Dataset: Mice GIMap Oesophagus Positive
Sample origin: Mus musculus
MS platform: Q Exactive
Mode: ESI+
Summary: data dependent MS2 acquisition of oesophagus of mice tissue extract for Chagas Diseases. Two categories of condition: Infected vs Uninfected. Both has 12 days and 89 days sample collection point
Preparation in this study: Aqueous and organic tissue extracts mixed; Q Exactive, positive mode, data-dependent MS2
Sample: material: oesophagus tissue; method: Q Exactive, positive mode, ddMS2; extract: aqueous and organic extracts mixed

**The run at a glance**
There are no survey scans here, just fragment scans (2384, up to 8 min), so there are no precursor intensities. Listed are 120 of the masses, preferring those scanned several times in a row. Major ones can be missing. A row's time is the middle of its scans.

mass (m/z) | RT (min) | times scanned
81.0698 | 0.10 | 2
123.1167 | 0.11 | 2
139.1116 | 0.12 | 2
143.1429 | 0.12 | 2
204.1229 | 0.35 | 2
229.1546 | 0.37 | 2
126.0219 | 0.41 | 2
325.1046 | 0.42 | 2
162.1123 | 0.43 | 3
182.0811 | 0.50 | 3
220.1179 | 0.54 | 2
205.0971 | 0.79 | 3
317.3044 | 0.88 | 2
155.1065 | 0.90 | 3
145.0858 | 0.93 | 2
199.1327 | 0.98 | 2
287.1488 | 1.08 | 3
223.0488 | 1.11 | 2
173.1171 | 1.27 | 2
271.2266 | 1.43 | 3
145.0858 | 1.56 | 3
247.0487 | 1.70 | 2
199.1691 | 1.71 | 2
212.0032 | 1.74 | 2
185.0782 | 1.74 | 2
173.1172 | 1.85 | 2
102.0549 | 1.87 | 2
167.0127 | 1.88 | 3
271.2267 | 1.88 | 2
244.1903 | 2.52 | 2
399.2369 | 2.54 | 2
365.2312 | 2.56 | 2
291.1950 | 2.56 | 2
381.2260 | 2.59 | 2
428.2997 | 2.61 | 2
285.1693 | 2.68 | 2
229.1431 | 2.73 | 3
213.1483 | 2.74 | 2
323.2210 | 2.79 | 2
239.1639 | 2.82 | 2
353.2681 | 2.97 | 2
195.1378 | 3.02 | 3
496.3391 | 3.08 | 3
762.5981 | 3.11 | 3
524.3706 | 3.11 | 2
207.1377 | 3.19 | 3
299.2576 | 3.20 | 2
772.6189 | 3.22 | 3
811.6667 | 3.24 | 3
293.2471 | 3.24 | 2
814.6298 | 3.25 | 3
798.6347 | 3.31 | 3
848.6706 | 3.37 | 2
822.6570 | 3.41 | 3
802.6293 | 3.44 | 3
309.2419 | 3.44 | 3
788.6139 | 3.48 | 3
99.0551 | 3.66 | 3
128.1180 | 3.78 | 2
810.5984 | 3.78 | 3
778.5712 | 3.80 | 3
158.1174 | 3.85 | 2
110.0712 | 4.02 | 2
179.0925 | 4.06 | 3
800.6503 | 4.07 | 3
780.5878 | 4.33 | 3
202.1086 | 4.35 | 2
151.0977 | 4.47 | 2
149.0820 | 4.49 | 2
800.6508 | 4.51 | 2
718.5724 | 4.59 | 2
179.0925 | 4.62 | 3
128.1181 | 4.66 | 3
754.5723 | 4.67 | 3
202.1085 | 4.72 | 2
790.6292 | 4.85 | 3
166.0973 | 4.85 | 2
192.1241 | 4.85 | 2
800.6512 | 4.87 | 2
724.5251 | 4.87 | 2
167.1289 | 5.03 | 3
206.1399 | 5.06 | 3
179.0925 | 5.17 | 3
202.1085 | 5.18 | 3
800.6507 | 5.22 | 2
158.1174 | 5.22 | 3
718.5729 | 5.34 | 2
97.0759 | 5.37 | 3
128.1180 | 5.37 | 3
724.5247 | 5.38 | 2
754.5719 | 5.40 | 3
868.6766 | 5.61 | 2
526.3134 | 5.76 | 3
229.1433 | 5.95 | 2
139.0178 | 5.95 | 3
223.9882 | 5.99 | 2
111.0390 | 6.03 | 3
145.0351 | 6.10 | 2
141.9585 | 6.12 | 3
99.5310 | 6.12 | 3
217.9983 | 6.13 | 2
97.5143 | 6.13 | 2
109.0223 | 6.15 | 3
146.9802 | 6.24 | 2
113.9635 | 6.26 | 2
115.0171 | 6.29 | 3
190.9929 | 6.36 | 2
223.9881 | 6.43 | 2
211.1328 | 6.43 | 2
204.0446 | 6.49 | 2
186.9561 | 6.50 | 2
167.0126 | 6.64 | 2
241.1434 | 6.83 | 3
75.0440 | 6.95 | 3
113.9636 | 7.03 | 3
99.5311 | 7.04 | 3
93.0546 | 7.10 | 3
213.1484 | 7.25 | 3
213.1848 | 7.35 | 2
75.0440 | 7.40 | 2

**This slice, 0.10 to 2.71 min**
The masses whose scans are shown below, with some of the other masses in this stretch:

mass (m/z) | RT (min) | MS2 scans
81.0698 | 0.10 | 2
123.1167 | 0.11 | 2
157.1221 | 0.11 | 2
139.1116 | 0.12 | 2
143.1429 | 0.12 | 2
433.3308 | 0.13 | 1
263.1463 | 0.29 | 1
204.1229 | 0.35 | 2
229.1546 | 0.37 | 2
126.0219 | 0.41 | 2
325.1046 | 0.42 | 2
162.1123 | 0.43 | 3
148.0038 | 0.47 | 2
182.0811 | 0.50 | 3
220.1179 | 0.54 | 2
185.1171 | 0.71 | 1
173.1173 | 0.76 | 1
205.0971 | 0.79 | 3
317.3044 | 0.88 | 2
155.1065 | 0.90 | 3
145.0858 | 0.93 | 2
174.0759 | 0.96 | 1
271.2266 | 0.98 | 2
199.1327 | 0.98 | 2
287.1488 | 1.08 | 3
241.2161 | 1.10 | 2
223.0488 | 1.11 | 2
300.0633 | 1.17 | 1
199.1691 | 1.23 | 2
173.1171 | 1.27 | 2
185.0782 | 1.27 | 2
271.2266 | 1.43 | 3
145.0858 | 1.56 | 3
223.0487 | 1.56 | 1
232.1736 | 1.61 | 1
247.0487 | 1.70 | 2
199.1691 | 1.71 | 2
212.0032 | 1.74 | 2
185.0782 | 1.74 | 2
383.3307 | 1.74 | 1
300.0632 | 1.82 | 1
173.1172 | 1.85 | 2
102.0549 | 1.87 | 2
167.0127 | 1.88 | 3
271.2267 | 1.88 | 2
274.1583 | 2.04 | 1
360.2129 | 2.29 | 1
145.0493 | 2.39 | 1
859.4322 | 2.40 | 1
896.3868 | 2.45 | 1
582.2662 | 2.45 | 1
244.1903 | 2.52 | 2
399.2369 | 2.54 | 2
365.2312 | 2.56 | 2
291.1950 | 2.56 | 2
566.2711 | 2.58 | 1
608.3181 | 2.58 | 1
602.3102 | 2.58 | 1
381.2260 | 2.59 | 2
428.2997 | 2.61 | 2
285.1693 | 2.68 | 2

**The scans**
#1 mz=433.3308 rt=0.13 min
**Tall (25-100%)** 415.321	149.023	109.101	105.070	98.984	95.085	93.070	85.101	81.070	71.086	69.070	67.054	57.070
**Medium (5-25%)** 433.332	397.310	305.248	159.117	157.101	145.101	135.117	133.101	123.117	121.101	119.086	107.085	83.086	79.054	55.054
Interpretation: Ion formula C27H45O4+; adduct and structure open. Estimated probability 1.00. Class: Steroids and steroid derivatives.
Peak assignments:
m/z 55.054 C4H7+
m/z 57.070 C4H9+
m/z 67.054 C5H7+
m/z 69.070 C5H9+
m/z 71.086 C5H11+
m/z 79.054 C6H7+
m/z 81.070 C6H9+
m/z 83.086 C6H11+
m/z 85.101 C6H13+
m/z 93.070 C7H9+
m/z 95.085 C7H11+
m/z 105.070 C8H9+
m/z 107.085 C8H11+
m/z 109.101 C8H13+
m/z 119.086 C9H11+
m/z 123.117 C9H15+
m/z 133.101 C10H13+
m/z 135.117 C10H15+
m/z 145.101 C11H13+
m/z 149.023 C8H5O3+
m/z 157.101 C12H13+
m/z 159.117 C12H15+
m/z 397.310 C27H41O2+ loss of 2 H2O
m/z 415.321 C27H43O3+ loss of H2O
m/z 433.332 C27H45O4+ precursor

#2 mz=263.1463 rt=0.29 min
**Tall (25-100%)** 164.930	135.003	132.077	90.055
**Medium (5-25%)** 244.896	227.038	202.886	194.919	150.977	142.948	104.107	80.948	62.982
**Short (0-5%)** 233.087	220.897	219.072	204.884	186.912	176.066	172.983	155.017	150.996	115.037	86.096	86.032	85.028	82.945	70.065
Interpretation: Ion formula C8H19N6O4+; adduct and structure open. A better scan would help confirm this. Estimated probability 0.94.
Peak assignments:
m/z 85.028 C4H5O2+ loss of C4H14N6O2
m/z 86.096 C5H12N+ loss of C3H7N5O4
m/z 90.055 C3H8NO2+ loss of C5H11N5O2
m/z 104.107 C5H14NO+ loss of C3H5N5O3
m/z 132.077 C4H10N3O2+ loss of C4H9N3O2

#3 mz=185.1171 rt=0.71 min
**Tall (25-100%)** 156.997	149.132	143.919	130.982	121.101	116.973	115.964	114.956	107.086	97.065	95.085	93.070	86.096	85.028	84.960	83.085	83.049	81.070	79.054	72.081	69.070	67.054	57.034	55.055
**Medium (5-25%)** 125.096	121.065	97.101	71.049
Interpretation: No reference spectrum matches. Formula: undetermined. Precursor loses C2H4O2 to 125.096. Small ions: 125.096 C8H13O+, 107.086 C8H11+, 97.101 C7H13+, 97.065 C6H9O+, 95.085 C7H11+, 93.070 C7H9+, 85.028 C4H5O2+, 83.085 C6H11+, 83.049 C5H7O+, 81.070 C6H9+, 79.054 C6H7+, 71.049 C4H7O+, 69.070 C5H9+, 67.054 C5H7+, 57.034 C3H5O+, 55.055 C4H7+.

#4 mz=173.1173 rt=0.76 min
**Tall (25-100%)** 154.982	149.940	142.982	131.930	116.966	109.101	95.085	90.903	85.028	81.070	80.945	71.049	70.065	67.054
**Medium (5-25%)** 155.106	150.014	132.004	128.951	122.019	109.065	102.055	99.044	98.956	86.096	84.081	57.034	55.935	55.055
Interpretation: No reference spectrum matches. Formula: undetermined. Precursor loses CH2O2 + H2O to 109.101. Small ions: 155.106 C9H15O2+, 109.101 C8H13+, 102.055 C4H8NO2+, 99.044 C5H7O2+, 95.085 C7H11+, 85.028 C4H5O2+, 81.070 C6H9+, 71.049 C4H7O+, 67.054 C5H7+, 57.034 C3H5O+, 55.055 C4H7+.

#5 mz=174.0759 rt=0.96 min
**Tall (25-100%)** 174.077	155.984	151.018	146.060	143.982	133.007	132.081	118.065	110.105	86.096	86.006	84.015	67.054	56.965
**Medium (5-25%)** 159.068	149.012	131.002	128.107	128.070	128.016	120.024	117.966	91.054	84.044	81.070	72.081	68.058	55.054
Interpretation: C7H12NO4+; most likely C7H11NO4 as [M+H]+. No structure assigned. Much of the strong signal is not assigned to this ion.

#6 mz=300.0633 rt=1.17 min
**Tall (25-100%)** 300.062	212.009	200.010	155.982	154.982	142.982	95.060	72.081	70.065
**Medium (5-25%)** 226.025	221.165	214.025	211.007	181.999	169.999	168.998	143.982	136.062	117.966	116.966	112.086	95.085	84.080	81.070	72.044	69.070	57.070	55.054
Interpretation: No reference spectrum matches. Formula: undetermined. Small ions: 136.062 C5H6N5+, 112.086 C5H10N3+, 95.085 C7H11+, 95.060 C5H7N2+, 84.080 C5H10N+, 81.070 C6H9+, 72.081 C4H10N+, 72.044 C3H6NO+, 70.065 C4H8N+, 69.070 C5H9+, 57.070 C4H9+, 55.054 C4H7+. Commonly read as 136.062 (protonated adenine), 70.065 (proline immonium), though other structures fit.

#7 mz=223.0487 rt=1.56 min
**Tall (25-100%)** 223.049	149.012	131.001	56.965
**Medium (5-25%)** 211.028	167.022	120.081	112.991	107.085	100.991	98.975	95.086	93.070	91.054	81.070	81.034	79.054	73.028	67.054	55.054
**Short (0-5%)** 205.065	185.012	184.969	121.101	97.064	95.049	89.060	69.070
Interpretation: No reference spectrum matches. Formula: undetermined. Small ions: 91.054 C7H7+, 81.034 C5H5O+, 73.028 C3H5O2+, 67.054 C5H7+, 55.054 C4H7+.

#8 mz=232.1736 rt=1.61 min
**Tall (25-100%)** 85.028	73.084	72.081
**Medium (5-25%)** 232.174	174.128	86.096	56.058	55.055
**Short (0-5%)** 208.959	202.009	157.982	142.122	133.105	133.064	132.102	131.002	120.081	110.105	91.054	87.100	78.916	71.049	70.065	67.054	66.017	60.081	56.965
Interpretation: C11H23N2O3+; most likely C11H22N2O3 as [M+H]+. No structure assigned. Estimated probability 0.93. Class: Carboxylic acids and derivatives. The selected precursor is its M+1 isotope peak.

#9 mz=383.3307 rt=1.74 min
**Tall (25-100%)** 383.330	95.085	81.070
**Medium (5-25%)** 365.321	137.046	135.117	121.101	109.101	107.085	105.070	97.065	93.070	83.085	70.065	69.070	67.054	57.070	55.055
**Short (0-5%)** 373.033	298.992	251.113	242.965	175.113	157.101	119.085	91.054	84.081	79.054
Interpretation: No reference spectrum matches. Formula: undetermined. Precursor loses H2O to 365.321. Small ions: 157.101 C12H13+, 137.046 C5H5N4O+, 135.117 C10H15+, 119.085 C9H11+, 109.101 C8H13+, 107.085 C8H11+, 105.070 C8H9+, 97.065 C6H9O+, 95.085 C7H11+, 93.070 C7H9+, 91.054 C7H7+, 84.081 C5H10N+, 83.085 C6H11+, 81.070 C6H9+, 79.054 C6H7+, 70.065 C4H8N+, 69.070 C5H9+, 67.054 C5H7+, 57.070 C4H9+, 55.055 C4H7+. Commonly read as 70.065 (proline immonium), though other structures fit.

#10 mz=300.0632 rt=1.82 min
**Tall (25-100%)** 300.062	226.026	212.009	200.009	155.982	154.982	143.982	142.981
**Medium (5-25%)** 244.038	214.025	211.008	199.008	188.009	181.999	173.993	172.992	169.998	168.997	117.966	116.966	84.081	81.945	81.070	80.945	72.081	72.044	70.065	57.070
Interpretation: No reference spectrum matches. Formula: undetermined. Small ions: 84.081 C5H10N+, 81.070 C6H9+, 72.081 C4H10N+, 72.044 C3H6NO+, 70.065 C4H8N+, 57.070 C4H9+. Commonly read as 70.065 (proline immonium), though other structures fit.

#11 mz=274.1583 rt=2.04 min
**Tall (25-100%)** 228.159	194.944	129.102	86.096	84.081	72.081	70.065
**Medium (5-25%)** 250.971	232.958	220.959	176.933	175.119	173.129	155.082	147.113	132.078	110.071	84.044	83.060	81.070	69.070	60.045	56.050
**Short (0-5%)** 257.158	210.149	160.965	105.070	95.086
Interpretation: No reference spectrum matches. Tentative formulas, best first: C20H20N+ 0.32; C12H24N3O2S+ 0.13. Small ions: 155.082 C7H11N2O2+, 129.102 C6H13N2O+, 110.071 C5H8N3+, 86.096 C5H12N+, 84.081 C5H10N+, 84.044 C4H6NO+, 83.060 C4H7N2+, 81.070 C6H9+, 72.081 C4H10N+, 70.065 C4H8N+, 69.070 C5H9+, 60.045 C2H6NO+, 56.050 C3H6N+. Commonly read as 110.071 (histidine immonium), 86.096 (leucine or isoleucine immonium), 84.081 (lysine or pipecolate immonium), though other structures fit.

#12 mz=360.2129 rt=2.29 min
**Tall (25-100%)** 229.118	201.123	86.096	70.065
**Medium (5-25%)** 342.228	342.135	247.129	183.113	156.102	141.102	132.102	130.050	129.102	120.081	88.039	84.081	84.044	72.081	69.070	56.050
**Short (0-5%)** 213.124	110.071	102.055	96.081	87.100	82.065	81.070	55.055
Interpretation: C16H30N3O6+; most likely C16H29N3O6 as [M+H]+. No structure assigned. Estimated probability 0.96.
Structure candidates for C16H29N3O6 [M+H]+, most likely first:
Ile-Asp-Ile, CCC(C)C(N)C(=O)NC(CC(=O)O)C(=O)NC(C(=O)O)C(C)CC, p=0.13
Leu-Asp-Ile, CCC(C)C(NC(=O)C(CC(=O)O)NC(=O)C(N)CC(C)C)C(=O)O, p=0.08
Ile-Asp-Leu, CCC(C)C(N)C(=O)NC(CC(=O)O)C(=O)NC(CC(C)C)C(=O)O, p=0.06
Leu-Asp-Leu, CC(C)CC(N)C(=O)NC(CC(=O)O)C(=O)NC(CC(C)C)C(=O)O, p=0.06
something else, p=0.67
Peak assignments:
m/z 56.050 C3H6N+
m/z 69.070 C5H9+
m/z 70.065 C4H8N+
m/z 72.081 C4H10N+
m/z 84.044 C4H6NO+
m/z 84.081 C5H10N+
m/z 86.096 C5H12N+
m/z 88.039 C3H6NO2+
m/z 102.055 C4H8NO2+
m/z 110.071 C5H8N3+
m/z 120.081 C8H10N+
m/z 129.102 C6H13N2O+
m/z 130.050 C5H8NO3+
m/z 132.102 C6H14NO2+
m/z 141.102 C7H13N2O+
m/z 156.102 C8H14NO2+
m/z 183.113 C9H15N2O2+ loss of C7H15NO4
m/z 201.123 C9H17N2O3+ loss of C7H13NO3
m/z 229.118 C10H17N2O4+ loss of C6H13NO2
m/z 247.129 C10H19N2O5+ loss of C6H11NO

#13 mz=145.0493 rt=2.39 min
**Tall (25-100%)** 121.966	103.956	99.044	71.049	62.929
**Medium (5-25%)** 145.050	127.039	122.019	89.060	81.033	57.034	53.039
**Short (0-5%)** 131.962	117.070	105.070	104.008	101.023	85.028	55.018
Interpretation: Ion formula C6H9O4+; adduct and structure open. Much of the strong signal is not assigned to this ion.

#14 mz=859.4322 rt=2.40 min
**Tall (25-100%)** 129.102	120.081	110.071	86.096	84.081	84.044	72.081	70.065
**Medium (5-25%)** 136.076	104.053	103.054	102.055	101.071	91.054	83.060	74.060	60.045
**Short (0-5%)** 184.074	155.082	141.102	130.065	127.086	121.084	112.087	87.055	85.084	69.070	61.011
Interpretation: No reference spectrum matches. Formula: undetermined. Small ions: 136.076 C8H10NO+, 129.102 C6H13N2O+, 120.081 C8H10N+, 110.071 C5H8N3+, 103.054 C8H7+, 102.055 C4H8NO2+, 101.071 C4H9N2O+, 91.054 C7H7+, 86.096 C5H12N+, 84.081 C5H10N+, 84.044 C4H6NO+, 83.060 C4H7N2+, 74.060 C3H8NO+, 72.081 C4H10N+, 70.065 C4H8N+, 60.045 C2H6NO+. Commonly read as 120.081 (phenylalanine immonium), 110.071 (histidine immonium), 84.081 (lysine or pipecolate immonium), though other structures fit.

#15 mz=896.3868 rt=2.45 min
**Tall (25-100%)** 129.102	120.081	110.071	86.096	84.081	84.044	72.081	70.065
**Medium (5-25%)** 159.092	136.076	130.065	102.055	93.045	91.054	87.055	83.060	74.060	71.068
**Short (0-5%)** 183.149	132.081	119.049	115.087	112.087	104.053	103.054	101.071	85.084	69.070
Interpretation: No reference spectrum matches. Formula: undetermined. Small ions: 159.092 C10H11N2+, 136.076 C8H10NO+, 130.065 C9H8N+, 129.102 C6H13N2O+, 120.081 C8H10N+, 110.071 C5H8N3+, 102.055 C4H8NO2+, 93.045 C5H5N2+, 91.054 C7H7+, 87.055 C3H7N2O+, 86.096 C5H12N+, 84.081 C5H10N+, 84.044 C4H6NO+, 83.060 C4H7N2+, 74.060 C3H8NO+, 72.081 C4H10N+, 70.065 C4H8N+. Commonly read as 136.076 (tyrosine immonium), 120.081 (phenylalanine immonium), 110.071 (histidine immonium), though other structures fit.

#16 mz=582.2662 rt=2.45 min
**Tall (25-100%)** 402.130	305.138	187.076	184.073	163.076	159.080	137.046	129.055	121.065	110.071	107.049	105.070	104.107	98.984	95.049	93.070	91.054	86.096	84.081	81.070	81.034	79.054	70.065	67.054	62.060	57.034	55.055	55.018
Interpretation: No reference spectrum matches. Tentative formulas, best first: C30H41NNaO9+ 0.16. Small ions: 137.046 C5H5N4O+, 129.055 C6H9O3+, 121.065 C8H9O+, 110.071 C5H8N3+, 107.049 C7H7O+, 105.070 C8H9+, 104.107 C5H14NO+, 95.049 C6H7O+, 93.070 C7H9+, 91.054 C7H7+, 86.096 C5H12N+, 84.081 C5H10N+, 81.070 C6H9+, 81.034 C5H5O+, 79.054 C6H7+, 70.065 C4H8N+, 67.054 C5H7+, 62.060 C2H8NO+, 57.034 C3H5O+, 55.055 C4H7+, 55.018 C3H3O+. Commonly read as 110.071 (histidine immonium), 104.107 (choline), 91.054 (benzyl or tropylium), though other structures fit.

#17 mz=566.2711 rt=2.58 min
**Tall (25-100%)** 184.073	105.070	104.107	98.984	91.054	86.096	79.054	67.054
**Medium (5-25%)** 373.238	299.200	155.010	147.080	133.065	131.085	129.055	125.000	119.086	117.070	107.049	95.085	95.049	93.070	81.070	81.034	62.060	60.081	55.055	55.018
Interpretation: Best ion formula, uncertain: C25H45NO11P+. Estimated probability 0.68.
Structure candidates for C25H44NO11P [M+H]+, most likely first:
2-(prostaglandin G2)-glycero-3-phosphoethanolamine, CCCCCC(C=CC1C2CC(OO2)C1CC=CCCCC(=O)OC(CO)COP(=O)(O)OCCN)OO, p=0.40
something else, p=0.60
Peak assignments:
m/z 55.018 C3H3O+
m/z 55.055 C4H7+
m/z 60.081 C3H10N+
m/z 62.060 C2H8NO+
m/z 67.054 C5H7+
m/z 79.054 C6H7+
m/z 81.034 C5H5O+
m/z 81.070 C6H9+
m/z 86.096 C5H12N+
m/z 91.054 C7H7+
m/z 93.070 C7H9+
m/z 95.049 C6H7O+
m/z 95.085 C7H11+
m/z 98.984 H4O4P+
m/z 104.107 C5H14NO+
m/z 105.070 C8H9+
m/z 107.049 C7H7O+
m/z 117.070 C9H9+
m/z 119.086 C9H11+
m/z 125.000 C2H6O4P+
m/z 129.055 C6H9O3+
m/z 131.085 C10H11+
m/z 133.065 C9H9O+
m/z 147.080 C10H11O+
m/z 155.010 C3H8O5P+
m/z 184.073 C5H15NO4P+
m/z 299.200 C20H27O2+

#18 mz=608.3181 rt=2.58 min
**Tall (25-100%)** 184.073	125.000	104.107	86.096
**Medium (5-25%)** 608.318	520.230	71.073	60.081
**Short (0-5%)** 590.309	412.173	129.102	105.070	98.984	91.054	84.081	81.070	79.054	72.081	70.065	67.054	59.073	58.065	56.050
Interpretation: Best ion formula, uncertain: C28H51NO11P+. This ion alone may not settle the call. Estimated probability 0.71.
Peak assignments:
m/z 60.081 C3H10N+
m/z 70.065 C4H8N+
m/z 86.096 C5H12N+
m/z 98.984 H4O4P+
m/z 104.107 C5H14NO+
m/z 125.000 C2H6O4P+
m/z 184.073 C5H15NO4P+
m/z 520.230 C23H39NO10P+ loss of C5H12O
m/z 608.318 C28H51NO11P+ precursor

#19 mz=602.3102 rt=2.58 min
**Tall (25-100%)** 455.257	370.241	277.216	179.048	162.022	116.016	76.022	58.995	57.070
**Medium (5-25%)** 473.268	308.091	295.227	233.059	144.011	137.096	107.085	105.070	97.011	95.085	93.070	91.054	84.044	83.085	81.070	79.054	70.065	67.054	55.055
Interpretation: C28H48N3O9S+; most likely C28H47N3O9S as [M+H]+. No structure assigned. Estimated probability 0.81. Class: Carboxylic acids and derivatives.
Peak assignments:
m/z 55.055 C4H7+
m/z 57.070 C4H9+
m/z 58.995 C2H3S+
m/z 67.054 C5H7+
m/z 70.065 C4H8N+
m/z 76.022 C2H6NS+
m/z 79.054 C6H7+
m/z 81.070 C6H9+
m/z 83.085 C6H11+
m/z 84.044 C4H6NO+
m/z 91.054 C7H7+
m/z 93.070 C7H9+
m/z 95.085 C7H11+
m/z 97.011 C5H5S+
m/z 105.070 C8H9+
m/z 107.085 C8H11+
m/z 116.016 C4H6NOS+
m/z 137.096 C9H13O+
m/z 144.011 C5H6NO2S+
m/z 162.022 C5H8NO3S+
m/z 277.216 C18H29O2+
m/z 295.227 C18H31O3+
m/z 370.241 C20H36NO3S+
m/z 455.257 C23H39N2O5S+ loss of C5H9NO4
m/z 473.268 C23H41N2O6S+ loss of C5H7NO3

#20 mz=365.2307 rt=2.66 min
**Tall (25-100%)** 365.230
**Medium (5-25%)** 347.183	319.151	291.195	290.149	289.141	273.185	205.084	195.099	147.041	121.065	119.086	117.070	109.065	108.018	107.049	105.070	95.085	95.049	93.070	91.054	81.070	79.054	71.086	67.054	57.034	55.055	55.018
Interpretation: Best ion formula, uncertain: C21H33O5+. A better scan would help confirm this. Estimated probability 0.75.
Peak assignments:
m/z 55.018 C3H3O+
m/z 55.055 C4H7+
m/z 57.034 C3H5O+
m/z 67.054 C5H7+
m/z 71.086 C5H11+
m/z 79.054 C6H7+
m/z 81.070 C6H9+
m/z 91.054 C7H7+
m/z 93.070 C7H9+
m/z 95.049 C6H7O+
m/z 95.085 C7H11+
m/z 105.070 C8H9+
m/z 107.049 C7H7O+
m/z 109.065 C7H9O+
m/z 117.070 C9H9+
m/z 119.086 C9H11+
m/z 121.065 C8H9O+
m/z 273.185 C18H25O2+ loss of C3H8O3
m/z 291.195 C18H27O3+ loss of C3H6O2
m/z 365.230 C21H33O5+ precursor

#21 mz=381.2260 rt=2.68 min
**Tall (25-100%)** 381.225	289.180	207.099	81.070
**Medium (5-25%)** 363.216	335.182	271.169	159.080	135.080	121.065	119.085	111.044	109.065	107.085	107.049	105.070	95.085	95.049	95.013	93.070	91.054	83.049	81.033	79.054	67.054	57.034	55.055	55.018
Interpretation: Best ion formula, uncertain: C21H33O6+. Estimated probability 0.78.
Peak assignments:
m/z 55.018 C3H3O+
m/z 55.055 C4H7+
m/z 57.034 C3H5O+
m/z 67.054 C5H7+
m/z 79.054 C6H7+
m/z 81.033 C5H5O+
m/z 81.070 C6H9+
m/z 83.049 C5H7O+
m/z 91.054 C7H7+
m/z 93.070 C7H9+
m/z 95.013 C5H3O2+
m/z 95.049 C6H7O+
m/z 95.085 C7H11+
m/z 105.070 C8H9+
m/z 107.049 C7H7O+
m/z 107.085 C8H11+
m/z 109.065 C7H9O+
m/z 111.044 C6H7O2+
m/z 119.085 C9H11+
m/z 121.065 C8H9O+
m/z 135.080 C9H11O+
m/z 159.080 C11H11O+
m/z 271.169 C18H23O2+
m/z 289.180 C18H25O3+ loss of C3H8O3
m/z 363.216 C21H31O5+ loss of H2O
m/z 381.225 C21H33O6+ precursor

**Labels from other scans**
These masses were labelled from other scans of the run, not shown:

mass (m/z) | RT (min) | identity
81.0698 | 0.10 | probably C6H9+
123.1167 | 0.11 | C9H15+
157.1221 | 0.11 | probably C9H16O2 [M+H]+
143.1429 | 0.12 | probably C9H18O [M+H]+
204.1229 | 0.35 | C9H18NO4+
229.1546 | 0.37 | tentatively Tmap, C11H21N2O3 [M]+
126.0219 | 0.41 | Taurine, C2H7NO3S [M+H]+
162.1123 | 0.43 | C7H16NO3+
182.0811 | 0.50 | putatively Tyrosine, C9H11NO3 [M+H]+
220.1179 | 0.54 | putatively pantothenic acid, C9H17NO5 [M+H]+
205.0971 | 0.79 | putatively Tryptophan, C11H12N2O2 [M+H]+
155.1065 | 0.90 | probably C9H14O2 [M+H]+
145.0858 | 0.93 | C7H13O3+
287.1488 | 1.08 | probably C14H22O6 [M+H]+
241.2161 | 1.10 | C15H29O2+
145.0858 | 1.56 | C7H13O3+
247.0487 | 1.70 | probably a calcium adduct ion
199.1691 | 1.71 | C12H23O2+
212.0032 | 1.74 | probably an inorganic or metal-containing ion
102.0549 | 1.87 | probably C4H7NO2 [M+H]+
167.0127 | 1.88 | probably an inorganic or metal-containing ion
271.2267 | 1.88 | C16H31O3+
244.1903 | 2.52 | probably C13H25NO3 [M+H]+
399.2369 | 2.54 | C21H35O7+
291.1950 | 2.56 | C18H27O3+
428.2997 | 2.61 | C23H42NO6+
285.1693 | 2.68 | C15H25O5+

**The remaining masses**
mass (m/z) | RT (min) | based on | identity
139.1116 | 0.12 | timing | probably [M+H-H2O]+ of the molecule that gives 157.1221 (C9H16O2)
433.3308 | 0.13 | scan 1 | C27H45O4+
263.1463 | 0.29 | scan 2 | probably C8H19N6O4+
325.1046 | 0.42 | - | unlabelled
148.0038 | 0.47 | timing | probably [M+Na]+ of the molecule that gives 126.0219 (Taurine)
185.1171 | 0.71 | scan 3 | unlabelled
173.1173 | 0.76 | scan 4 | unlabelled
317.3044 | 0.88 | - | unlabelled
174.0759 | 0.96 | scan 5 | probably C7H11NO4 [M+H]+ (the spectrum may be mixed)
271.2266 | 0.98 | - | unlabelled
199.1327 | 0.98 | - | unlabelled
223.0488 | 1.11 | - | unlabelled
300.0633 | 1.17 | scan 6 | unlabelled
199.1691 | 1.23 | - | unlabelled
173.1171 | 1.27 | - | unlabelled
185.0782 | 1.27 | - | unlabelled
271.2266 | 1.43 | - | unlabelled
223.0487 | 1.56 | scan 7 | unlabelled
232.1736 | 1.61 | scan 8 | perhaps an isotope peak of C11H23N2O3+
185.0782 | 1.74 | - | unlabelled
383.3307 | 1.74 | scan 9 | unlabelled
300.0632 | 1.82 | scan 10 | unlabelled
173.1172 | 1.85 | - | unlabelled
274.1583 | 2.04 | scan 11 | unlabelled
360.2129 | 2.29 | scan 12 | probably C16H29N3O6 [M+H]+
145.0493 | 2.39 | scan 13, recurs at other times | probably C6H9O4+ (the spectrum may be mixed) (perhaps background, or a peak's tail)
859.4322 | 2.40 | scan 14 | unlabelled
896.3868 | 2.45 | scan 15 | unlabelled
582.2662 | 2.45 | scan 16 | unlabelled
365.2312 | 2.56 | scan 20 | tentatively C21H33O5+
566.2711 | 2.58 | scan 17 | tentatively C25H45NO11P+
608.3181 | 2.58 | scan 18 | tentatively C28H51NO11P+
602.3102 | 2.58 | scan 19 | probably C28H47N3O9S [M+H]+
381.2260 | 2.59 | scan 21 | tentatively C21H33O6+

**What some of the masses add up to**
- At 0.11 min, 2 masses probably come from one molecule, C9H16O2: 157.1221 [M+H]+ and 139.1116 [M+H-H2O]+.
- At 0.41 min, 2 masses probably come from one molecule, Taurine (C2H7NO3S): 126.0219 [M+H]+ and 148.0038 [M+Na]+.